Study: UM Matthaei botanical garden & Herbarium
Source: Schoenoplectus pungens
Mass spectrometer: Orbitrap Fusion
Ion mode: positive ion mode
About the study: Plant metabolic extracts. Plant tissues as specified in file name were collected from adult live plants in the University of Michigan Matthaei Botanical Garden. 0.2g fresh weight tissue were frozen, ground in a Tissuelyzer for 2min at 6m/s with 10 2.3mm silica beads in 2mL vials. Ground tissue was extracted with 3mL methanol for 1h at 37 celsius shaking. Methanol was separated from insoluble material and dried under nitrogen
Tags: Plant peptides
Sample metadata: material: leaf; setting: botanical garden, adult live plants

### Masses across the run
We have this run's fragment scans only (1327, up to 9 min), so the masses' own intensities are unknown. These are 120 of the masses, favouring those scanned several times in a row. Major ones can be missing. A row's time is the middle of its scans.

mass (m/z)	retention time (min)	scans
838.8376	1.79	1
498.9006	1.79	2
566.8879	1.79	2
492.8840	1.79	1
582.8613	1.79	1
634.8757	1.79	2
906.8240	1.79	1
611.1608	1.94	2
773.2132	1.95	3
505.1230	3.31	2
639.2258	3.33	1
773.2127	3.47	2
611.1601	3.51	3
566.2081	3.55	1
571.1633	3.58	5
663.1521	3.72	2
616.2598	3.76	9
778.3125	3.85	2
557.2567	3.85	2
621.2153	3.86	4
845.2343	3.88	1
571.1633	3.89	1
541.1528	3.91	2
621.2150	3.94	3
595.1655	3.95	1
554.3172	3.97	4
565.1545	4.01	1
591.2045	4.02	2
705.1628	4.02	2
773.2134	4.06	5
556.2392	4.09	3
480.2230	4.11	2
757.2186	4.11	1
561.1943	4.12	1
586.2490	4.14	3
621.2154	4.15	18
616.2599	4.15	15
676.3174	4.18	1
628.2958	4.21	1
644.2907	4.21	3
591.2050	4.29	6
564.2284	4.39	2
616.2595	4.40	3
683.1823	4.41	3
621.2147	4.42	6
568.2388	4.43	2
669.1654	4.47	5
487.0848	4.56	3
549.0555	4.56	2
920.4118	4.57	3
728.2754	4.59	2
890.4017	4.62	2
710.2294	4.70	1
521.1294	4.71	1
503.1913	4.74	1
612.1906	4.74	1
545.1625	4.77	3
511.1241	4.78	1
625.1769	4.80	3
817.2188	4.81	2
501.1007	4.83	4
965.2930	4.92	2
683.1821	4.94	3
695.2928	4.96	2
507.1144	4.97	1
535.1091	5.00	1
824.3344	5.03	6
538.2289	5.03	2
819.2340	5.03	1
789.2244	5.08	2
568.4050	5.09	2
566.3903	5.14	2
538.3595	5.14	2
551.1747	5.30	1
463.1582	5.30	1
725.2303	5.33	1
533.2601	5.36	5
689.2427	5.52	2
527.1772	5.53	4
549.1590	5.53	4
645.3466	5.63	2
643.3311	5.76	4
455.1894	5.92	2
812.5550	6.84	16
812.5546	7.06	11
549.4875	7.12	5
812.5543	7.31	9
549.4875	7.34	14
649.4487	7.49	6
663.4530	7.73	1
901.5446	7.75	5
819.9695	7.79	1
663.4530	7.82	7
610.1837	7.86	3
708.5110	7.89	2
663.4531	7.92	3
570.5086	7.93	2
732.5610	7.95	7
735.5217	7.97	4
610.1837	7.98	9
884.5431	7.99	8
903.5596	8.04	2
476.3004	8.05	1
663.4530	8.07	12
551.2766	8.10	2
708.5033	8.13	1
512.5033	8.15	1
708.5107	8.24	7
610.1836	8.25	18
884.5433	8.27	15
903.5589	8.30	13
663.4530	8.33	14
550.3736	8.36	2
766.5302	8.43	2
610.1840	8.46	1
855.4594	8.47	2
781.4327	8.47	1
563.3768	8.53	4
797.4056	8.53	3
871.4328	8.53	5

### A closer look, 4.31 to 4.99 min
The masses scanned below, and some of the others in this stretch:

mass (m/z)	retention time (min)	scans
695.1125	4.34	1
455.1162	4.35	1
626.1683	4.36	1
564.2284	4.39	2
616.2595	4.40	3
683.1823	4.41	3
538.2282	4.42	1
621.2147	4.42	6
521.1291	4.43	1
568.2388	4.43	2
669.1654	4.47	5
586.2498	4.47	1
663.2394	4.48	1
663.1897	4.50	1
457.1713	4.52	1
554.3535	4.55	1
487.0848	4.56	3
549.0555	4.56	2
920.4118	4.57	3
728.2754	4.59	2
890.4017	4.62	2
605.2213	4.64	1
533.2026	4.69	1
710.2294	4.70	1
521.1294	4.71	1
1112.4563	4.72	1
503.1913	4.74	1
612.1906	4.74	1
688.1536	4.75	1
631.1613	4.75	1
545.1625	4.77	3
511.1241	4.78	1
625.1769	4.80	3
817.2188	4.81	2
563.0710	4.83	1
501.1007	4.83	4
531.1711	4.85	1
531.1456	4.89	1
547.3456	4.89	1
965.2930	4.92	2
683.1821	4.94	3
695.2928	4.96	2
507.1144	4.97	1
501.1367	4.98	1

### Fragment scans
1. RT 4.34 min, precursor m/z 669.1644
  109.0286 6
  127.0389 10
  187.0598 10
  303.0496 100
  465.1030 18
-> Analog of Linocinamarin (O=c1c(OC2OC(CO)C(O)C(O)C2O)c(-c2ccc(O)cc2)oc2c(OC3OC(CO)C(O)C(O)C3O)c(O)cc(O)c12); mass difference +42.0106, +C2H2O. So [M+H]+ of C29H32O18. The link is tentative.
Assigned peaks:
  109.0286 = C6H5O2+
  127.0389 = C6H7O3+
  187.0598 = C8H11O5+
  303.0496 = C15H11O7+
  465.1030 = C21H21O12+

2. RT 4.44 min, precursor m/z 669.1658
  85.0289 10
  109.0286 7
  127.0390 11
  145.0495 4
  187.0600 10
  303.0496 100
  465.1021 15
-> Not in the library, but it fragments like Linocinamarin (O=c1c(OC2OC(CO)C(O)C(O)C2O)c(-c2ccc(O)cc2)oc2c(OC3OC(CO)C(O)C(O)C3O)c(O)cc(O)c12) offset by +42.0106 = +C2H2O. Likely C29H32O18, observed as [M+H]+. The link is tentative.
Assigned peaks:
  85.0289 = C4H5O2+
  109.0286 = C6H5O2+
  127.0390 = C6H7O3+
  145.0495 = C6H9O4+
  187.0600 = C8H11O5+
  303.0496 = C15H11O7+
  465.1021 = C21H21O12+

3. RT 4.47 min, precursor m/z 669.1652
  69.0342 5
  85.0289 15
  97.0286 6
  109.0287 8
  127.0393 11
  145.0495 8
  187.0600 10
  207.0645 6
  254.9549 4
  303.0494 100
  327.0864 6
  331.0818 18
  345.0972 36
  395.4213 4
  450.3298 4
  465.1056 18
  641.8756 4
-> Likely formula C29H32O18 ([M+H]+, ion C29H33O18+). Likely class: Flavonoids.
Assigned peaks:
  69.0342 = C4H5O+
  85.0289 = C4H5O2+
  97.0286 = C5H5O2+
  109.0287 = C6H5O2+
  127.0393 = C6H7O3+
  145.0495 = C6H9O4+
  187.0600 = C8H11O5+
  207.0645 = C11H11O4+
  303.0494 = C15H11O7+
  327.0864 = C18H15O6+
  331.0818 = C17H15O7+
  345.0972 = C18H17O7+
  465.1056 = C21H21O12+

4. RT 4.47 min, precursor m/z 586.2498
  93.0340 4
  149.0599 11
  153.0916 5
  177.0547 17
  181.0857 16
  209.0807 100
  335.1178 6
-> [M+NH4]+ of C27H36O13; a weak lead is Citrusin B, COc1cc(C(O)C(CO)Oc2c(OC)cc(C=CCO)cc2OC)ccc1OC1OC(CO)C(O)C(O)C1O or something close to it.
Ranked candidates for C27H36O13 [M+NH4]+:
  Citrusin B, COc1cc(C(O)C(CO)Oc2c(OC)cc(C=CCO)cc2OC)ccc1OC1OC(CO)C(O)C(O)C1O 30%
  Guaiacylglycerol beta-sinapyl ether 7-O-glucoside, COc1cc(C(OC2OC(CO)C(O)C(O)C2O)C(CO)Oc2c(OC)cc(C=CCO)cc2OC)ccc1O 11%
  COc1cc(C(O)C(CO)Oc2c(OC)cc(C=CCOC3OC(CO)C(O)C(O)C3O)cc2OC)ccc1O 3%
  something else 56%
Assigned peaks:
  93.0340 = C6H5O+
  149.0599 = C9H9O2+
  153.0916 = C9H13O2+
  177.0547 = C10H9O3+
  181.0857 = C10H13O3+
  209.0807 = C11H13O4+
  335.1178 = C10H23O12+

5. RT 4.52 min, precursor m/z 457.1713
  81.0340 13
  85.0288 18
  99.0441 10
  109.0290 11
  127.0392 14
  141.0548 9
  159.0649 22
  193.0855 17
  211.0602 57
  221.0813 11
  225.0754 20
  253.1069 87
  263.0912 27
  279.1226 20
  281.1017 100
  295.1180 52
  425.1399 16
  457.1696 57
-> Best ion formula, uncertain: C21H29O11+. This scan alone may not settle the call.
Assigned peaks:
  81.0340 = C5H5O+
  85.0288 = C4H5O2+
  99.0441 = C5H7O2+
  109.0290 = C6H5O2+
  127.0392 = C6H7O3+
  141.0548 = C7H9O3+
  159.0649 = C7H11O4+
  193.0855 = C11H13O3+
  211.0602 = C10H11O5+
  221.0813 = C12H13O4+
  225.0754 = C11H13O5+
  253.1069 = C13H17O5+
  263.0912 = C14H15O5+
  279.1226 = C15H19O5+
  281.1017 = C14H17O6+
  295.1180 = C15H19O6+
  457.1696 = precursor

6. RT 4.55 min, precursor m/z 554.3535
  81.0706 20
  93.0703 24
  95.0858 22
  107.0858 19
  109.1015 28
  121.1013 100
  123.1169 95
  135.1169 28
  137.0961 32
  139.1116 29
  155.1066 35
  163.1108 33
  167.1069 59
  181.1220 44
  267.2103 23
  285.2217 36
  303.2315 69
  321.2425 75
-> Best ion formula, uncertain: C26H52NO11+. This ion alone may not settle the call.
Assigned peaks:
  81.0706 = C6H9+
  93.0703 = C7H9+
  95.0858 = C7H11+
  107.0858 = C8H11+
  109.1015 = C8H13+
  121.1013 = C9H13+
  123.1169 = C9H15+
  135.1169 = C10H15+
  137.0961 = C9H13O+
  139.1116 = C9H15O+
  155.1066 = C9H15O2+
  167.1069 = C10H15O2+
  181.1220 = C11H17O2+
  267.2103 = C20H27+
  285.2217 = C20H29O+
  303.2315 = C20H31O2+

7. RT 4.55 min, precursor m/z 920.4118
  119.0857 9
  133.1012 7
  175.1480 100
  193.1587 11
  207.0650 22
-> Low-mass fragments fit 133.1012 C10H13+, 119.0857 C9H11+.

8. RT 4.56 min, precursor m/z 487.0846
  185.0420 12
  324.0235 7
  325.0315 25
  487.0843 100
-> [M+Na]+ of C21H20O12; a weak lead is Hyperoside, O=c1c(OC2OC(CO)C(O)C(O)C2O)c(-c2ccc(O)c(O)c2)oc2cc(O)cc(O)c12 or something close to it. Likely class: Flavonoids.
Assigned peaks:
  185.0420 = C6H10NaO5+
  324.0235 = C15H9NaO7+•
  325.0315 = C15H10NaO7+
  487.0843 = precursor

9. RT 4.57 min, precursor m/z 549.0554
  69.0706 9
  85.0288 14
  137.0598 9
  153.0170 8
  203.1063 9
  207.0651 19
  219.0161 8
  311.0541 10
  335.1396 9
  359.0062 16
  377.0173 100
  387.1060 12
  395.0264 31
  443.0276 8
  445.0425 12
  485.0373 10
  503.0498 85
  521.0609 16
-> Neutral losses: CO to 521.0609, CH2O2 to 503.0498. Low-mass fragments fit 85.0288 C4H5O2+, 69.0706 C5H9+.

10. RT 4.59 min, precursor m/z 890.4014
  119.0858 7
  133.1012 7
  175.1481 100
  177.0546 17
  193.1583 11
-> Likely formula C41H60O20 ([M+NH4]+, ion C41H64NO20+).
Assigned peaks:
  119.0858 = C9H11+
  133.1012 = C10H13+
  175.1481 = C13H19+
  177.0546 = C10H9O3+
  193.1583 = C13H21O+

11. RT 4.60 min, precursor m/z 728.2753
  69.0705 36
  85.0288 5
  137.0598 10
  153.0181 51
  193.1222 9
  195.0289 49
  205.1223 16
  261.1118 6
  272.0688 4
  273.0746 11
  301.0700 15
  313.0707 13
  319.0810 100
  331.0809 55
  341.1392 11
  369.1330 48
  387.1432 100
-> Likely formula C33H42O17 ([M+NH4]+, ion C33H46NO17+). Likely class: Flavonoids.
Assigned peaks:
  69.0705 = C5H9+
  85.0288 = C4H5O2+
  137.0598 = C8H9O2+
  153.0181 = C7H5O4+
  193.1222 = C12H17O2+
  195.0289 = C9H7O5+
  205.1223 = C13H17O2+
  261.1118 = C15H17O4+
  273.0746 = C15H13O5+
  301.0700 = C16H13O6+
  313.0707 = C17H13O6+
  319.0810 = C16H15O7+
  331.0809 = C17H15O7+
  341.1392 = C20H21O5+
  369.1330 = C21H21O6+
  387.1432 = C21H23O7+

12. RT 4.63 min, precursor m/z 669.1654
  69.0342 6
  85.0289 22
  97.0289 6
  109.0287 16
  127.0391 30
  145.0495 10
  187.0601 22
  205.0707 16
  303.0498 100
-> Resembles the [M+H]+ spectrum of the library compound (O=c1c(OC2OC(CO)C(OC3OC(CO)C(O)C(O)C3O)C(O)C2O)c(-c2ccc(O)c(O)c2)oc2cc(O)cc(O)c12, m/z 627.1556); the precursor differs by +C2H2O. So [M+H]+ of C29H32O18. The formula is firmer than the structure.
Assigned peaks:
  69.0342 = C4H5O+
  85.0289 = C4H5O2+
  97.0289 = C5H5O2+
  109.0287 = C6H5O2+
  127.0391 = C6H7O3+
  145.0495 = C6H9O4+
  187.0601 = C8H11O5+
  205.0707 = C8H13O6+
  303.0498 = C15H11O7+

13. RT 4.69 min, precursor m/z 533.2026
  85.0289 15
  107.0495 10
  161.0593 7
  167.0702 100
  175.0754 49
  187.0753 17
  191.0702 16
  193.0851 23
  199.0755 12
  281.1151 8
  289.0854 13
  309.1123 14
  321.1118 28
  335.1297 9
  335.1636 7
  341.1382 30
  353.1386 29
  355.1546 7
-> [M+H-H2O]+ of C27H34O12; a weak lead is COc1cc(C2Oc3c(OC)cc(C=CCO)cc3C2COC2OC(CO)C(O)C(O)C2O)cc(OC)c1O or something close to it. Likely class: 2-arylbenzofuran flavonoids.
Assigned peaks:
  85.0289 = C4H5O2+
  107.0495 = C7H7O+
  161.0593 = C10H9O2+
  167.0702 = C9H11O3+
  175.0754 = C11H11O2+
  187.0753 = C12H11O2+
  191.0702 = C11H11O3+
  193.0851 = C11H13O3+
  199.0755 = C13H11O2+
  289.0854 = C19H13O3+
  309.1123 = C19H17O4+
  321.1118 = C20H17O4+
  335.1297 = C21H19O4+
  335.1636 = C22H23O3+
  341.1382 = C20H21O5+
  353.1386 = C21H21O5+
  355.1546 = C21H23O5+

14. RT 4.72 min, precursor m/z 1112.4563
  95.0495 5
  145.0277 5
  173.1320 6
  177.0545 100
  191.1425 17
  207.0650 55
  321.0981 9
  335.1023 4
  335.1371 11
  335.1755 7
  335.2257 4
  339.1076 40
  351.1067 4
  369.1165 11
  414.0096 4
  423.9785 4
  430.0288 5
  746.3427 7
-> Low-mass fragments fit 173.1320 C13H17+, 95.0495 C6H7O+.

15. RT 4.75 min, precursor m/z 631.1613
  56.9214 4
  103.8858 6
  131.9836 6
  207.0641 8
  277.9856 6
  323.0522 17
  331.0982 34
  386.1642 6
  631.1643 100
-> Best ion formula, uncertain: C28H32NaO15+.
Ranked candidates for C28H32O15 [M+Na]+:
  4',5,7-trihydroxy-3-methoxyflavone-7-O-rutinoside, COc1c(-c2ccc(O)cc2)oc2cc(OC3OC(COC4OC(C)C(O)C(O)C4O)C(O)C(O)C3O)cc(O)c2c1=O 22%
  COc1ccc(-c2oc3cc(OC4OC(CO)C(O)C(O)C4OC4OC(C)C(O)C(O)C4O)cc(O)c3c(=O)c2O)cc1 10%
  COc1cc(O)c2c(=O)c(OC3OC(CO)C(O)C(O)C3OC3OC(C)C(O)C(O)C3O)c(-c3cccc(O)c3)oc2c1 4%
  COc1ccc(-c2cc(=O)c3c(O)cc(OC4OC(C)C(OCC5OC(O)C(O)C(O)C5O)C(O)C4O)cc3o2)cc1O 4%
  Hispidulin 7-O-neohesperidoside, COc1c(OC2OC(COC3OC(C)C(O)C(O)C3O)C(O)C(O)C2O)cc2oc(-c3ccc(O)cc3)cc(=O)c2c1O 3%
  something else 57%
Assigned peaks:
  207.0641 = C9H12NaO4+
  323.0522 = C16H12NaO6+
  331.0982 = C21H15O4+
  631.1643 = precursor

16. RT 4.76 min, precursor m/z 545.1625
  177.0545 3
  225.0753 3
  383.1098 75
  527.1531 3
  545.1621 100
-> Likely formula C25H30O12 ([M+Na]+, ion C25H30NaO12+).
Assigned peaks:
  177.0545 = C10H9O3+
  225.0753 = C11H13O5+
  383.1098 = C19H20NaO7+
  527.1531 = C25H28NaO11+ (H2O lost)
  545.1621 = precursor

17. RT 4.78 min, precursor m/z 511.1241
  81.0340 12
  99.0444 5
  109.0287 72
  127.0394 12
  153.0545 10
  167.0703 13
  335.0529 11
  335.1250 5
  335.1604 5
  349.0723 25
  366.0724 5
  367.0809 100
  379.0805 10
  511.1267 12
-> Best ion formula, uncertain: C26H23O11+.
Assigned peaks:
  81.0340 = C5H5O+
  99.0444 = C5H7O2+
  109.0287 = C6H5O2+
  127.0394 = C6H7O3+
  153.0545 = C8H9O3+
  167.0703 = C9H11O3+
  349.0723 = C20H13O6+
  367.0809 = C20H15O7+
  379.0805 = C21H15O7+
  511.1267 = precursor

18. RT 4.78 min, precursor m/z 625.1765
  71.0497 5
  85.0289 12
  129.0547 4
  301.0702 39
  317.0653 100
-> Composition C28H33O16+; not identified further.
Assigned peaks:
  71.0497 = C4H7O+
  85.0289 = C4H5O2+
  129.0547 = C6H9O3+
  301.0702 = C16H13O6+
  317.0653 = C16H13O7+

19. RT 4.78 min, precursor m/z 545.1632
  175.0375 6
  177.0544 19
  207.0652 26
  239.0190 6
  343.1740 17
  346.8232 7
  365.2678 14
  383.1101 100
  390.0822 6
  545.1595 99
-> Likely formula C25H30O12 ([M+Na]+, ion C25H30NaO12+).
Assigned peaks:
  175.0375 = C8H8NaO3+
  177.0544 = C10H9O3+
  207.0652 = C11H11O4+
  239.0190 = C10H7O7+
  383.1101 = C19H20NaO7+
  545.1595 = precursor

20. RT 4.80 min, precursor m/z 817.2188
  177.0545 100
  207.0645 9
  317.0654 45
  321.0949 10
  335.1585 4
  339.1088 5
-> [M+H]+ of C38H40O20; a weak lead is COc1cc(C=CC(=O)OCC2OC(OC3C(Oc4c(-c5ccc(O)c(OC)c5)oc5cc(O)cc(O)c5c4=O)OC(CO)C(O)C3O)C(O)C(O)C2O)ccc1O or something close to it. Likely class: Flavonoids.
Ranked candidates for C38H40O20 [M+H]+:
  COc1cc(C=CC(=O)OCC2OC(OC3C(Oc4c(-c5ccc(O)c(OC)c5)oc5cc(O)cc(O)c5c4=O)OC(CO)C(O)C3O)C(O)C(O)C2O)ccc1O 17%
  COc1cc(C=CC(=O)OCC2OC(Oc3c(-c4ccc(O)c(OC)c4)oc4cc(O)cc(O)c4c3=O)C(OC3OC(CO)C(O)C(O)C3O)C(O)C2O)ccc1O (in silico) 3%
  COc1cc(C=CC(=O)OCC2OC(Oc3c(-c4ccc(O)c(OC)c4)oc4cc(OC5OC(CO)C(O)C(O)C5O)cc(O)c4c3=O)C(O)C(O)C2O)ccc1O (in silico) 3%
  something else 77%
Assigned peaks:
  177.0545 = C10H9O3+
  207.0645 = C11H11O4+
  317.0654 = C16H13O7+
  339.1088 = C16H19O8+

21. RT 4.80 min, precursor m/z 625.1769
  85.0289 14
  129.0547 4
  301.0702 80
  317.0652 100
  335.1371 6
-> Composition C28H33O16+; not identified further.
Assigned peaks:
  85.0289 = C4H5O2+
  129.0547 = C6H9O3+
  301.0702 = C16H13O6+
  317.0652 = C16H13O7+

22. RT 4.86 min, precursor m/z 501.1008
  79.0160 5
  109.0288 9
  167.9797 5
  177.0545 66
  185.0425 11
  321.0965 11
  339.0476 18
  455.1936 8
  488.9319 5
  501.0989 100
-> Likely formula C22H22O12 ([M+Na]+, ion C22H22NaO12+). Likely class: Flavonoids.
Ranked candidates for C22H22O12 [M+Na]+:
  Rhamnetin 3-galactoside, COc1cc(O)c2c(=O)c(OC3OC(CO)C(O)C(O)C3O)c(-c3ccc(O)c(O)c3)oc2c1 13%
  Isorhamnetin-3-O-glucoside, COc1cc(-c2oc3cc(O)cc(O)c3c(=O)c2OC2OC(CO)C(O)C(O)C2O)ccc1O 12%
  something else 75%
Assigned peaks:
  79.0160 = C3H4NaO+
  109.0288 = C6H5O2+
  177.0545 = C10H9O3+
  185.0425 = C6H10NaO5+
  339.0476 = C16H12NaO7+
  501.0989 = precursor

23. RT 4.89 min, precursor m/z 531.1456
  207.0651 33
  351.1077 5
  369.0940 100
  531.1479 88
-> Neutral losses: C6H10O5 to 369.0940. Ranked ion formulas (unconfirmed): C24H28NaO12+, score 0.27.

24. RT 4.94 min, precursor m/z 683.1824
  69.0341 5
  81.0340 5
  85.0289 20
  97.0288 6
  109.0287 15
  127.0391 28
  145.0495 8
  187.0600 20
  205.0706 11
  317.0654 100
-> Composition C30H35O18+; not identified further. Likely class: Flavonoids.
Assigned peaks:
  69.0341 = C4H5O+
  81.0340 = C5H5O+
  85.0289 = C4H5O2+
  97.0288 = C5H5O2+
  109.0287 = C6H5O2+
  127.0391 = C6H7O3+
  145.0495 = C6H9O4+
  187.0600 = C8H11O5+
  205.0706 = C8H13O6+
  317.0654 = C16H13O7+

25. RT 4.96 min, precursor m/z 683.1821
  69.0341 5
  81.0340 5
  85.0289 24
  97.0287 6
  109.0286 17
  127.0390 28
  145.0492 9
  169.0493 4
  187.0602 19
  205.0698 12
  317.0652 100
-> Composition C30H35O18+; not identified further. Likely class: Flavonoids.
Assigned peaks:
  69.0341 = C4H5O+
  81.0340 = C5H5O+
  85.0289 = C4H5O2+
  97.0287 = C5H5O2+
  109.0286 = C6H5O2+
  127.0390 = C6H7O3+
  145.0492 = C6H9O4+
  169.0493 = C8H9O4+
  187.0602 = C8H11O5+
  205.0698 = C8H13O6+
  317.0652 = C16H13O7+

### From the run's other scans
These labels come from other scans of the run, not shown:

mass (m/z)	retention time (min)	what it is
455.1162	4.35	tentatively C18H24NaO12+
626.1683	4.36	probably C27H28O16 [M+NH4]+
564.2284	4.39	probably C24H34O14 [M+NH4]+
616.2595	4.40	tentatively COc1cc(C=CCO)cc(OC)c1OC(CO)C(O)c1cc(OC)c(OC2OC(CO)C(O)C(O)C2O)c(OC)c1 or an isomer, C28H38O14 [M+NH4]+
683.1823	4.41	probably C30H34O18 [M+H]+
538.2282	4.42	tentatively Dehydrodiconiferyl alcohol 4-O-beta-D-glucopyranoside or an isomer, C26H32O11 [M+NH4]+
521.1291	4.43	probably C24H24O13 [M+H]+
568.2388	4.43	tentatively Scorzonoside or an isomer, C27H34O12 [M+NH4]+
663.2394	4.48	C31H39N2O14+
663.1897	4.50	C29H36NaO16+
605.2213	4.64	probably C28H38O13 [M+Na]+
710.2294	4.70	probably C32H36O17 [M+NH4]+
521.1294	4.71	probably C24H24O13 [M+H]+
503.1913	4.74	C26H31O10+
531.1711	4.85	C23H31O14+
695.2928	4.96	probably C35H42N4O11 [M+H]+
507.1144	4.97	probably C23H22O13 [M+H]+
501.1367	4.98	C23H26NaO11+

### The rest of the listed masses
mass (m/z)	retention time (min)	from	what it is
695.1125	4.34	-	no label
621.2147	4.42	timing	probably [M+Na]+ of the molecule that gives 616.2595 (C28H38O14)
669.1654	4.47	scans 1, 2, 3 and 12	probably C29H32O18 [M+H]+
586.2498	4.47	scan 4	tentatively Citrusin B or an isomer, C27H36O13 [M+NH4]+
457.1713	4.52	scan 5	tentatively C21H29O11+
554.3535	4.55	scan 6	tentatively C26H52NO11+
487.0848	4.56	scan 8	tentatively Hyperoside or an isomer, C21H20O12 [M+Na]+
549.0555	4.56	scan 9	no label
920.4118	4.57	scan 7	no label
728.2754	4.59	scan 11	probably C33H42O17 [M+NH4]+
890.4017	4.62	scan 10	probably C41H60O20 [M+NH4]+
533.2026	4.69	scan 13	tentatively COc1cc(C2Oc3c(OC)cc(C=CCO)cc3C2COC2OC(CO)C(O)C(O)C2O)cc(OC)c1O or an isomer, C27H34O12 [M+H-H2O]+
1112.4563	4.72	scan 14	no label
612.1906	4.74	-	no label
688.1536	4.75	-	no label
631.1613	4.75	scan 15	tentatively C28H32NaO15+
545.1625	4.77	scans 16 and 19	probably C25H30O12 [M+Na]+
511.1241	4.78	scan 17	tentatively C26H23O11+
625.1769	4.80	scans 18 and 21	C28H33O16+
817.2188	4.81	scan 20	tentatively COc1cc(C=CC(=O)OCC2OC(OC3C(Oc4c(-c5ccc(O)c(OC)c5)oc5cc(O)cc(O)c5c4=O)OC(CO)C(O)C3O)C(O)C(O)C2O)ccc1O or an isomer, C38H40O20 [M+H]+
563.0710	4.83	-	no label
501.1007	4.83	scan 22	probably C22H22O12 [M+Na]+
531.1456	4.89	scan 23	no label
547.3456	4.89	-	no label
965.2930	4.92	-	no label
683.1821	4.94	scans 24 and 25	C30H35O18+

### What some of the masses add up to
- At 4.40 min, 2 masses probably come from one molecule, tentatively COc1cc(C=CCO)cc(OC)c1OC(CO)C(O)c1cc(OC)c(OC2OC(CO)C(O)C(O)C2O)c(OC)c1 or an isomer (C28H38O14): 616.2595 [M+NH4]+ and 621.2147 [M+Na]+.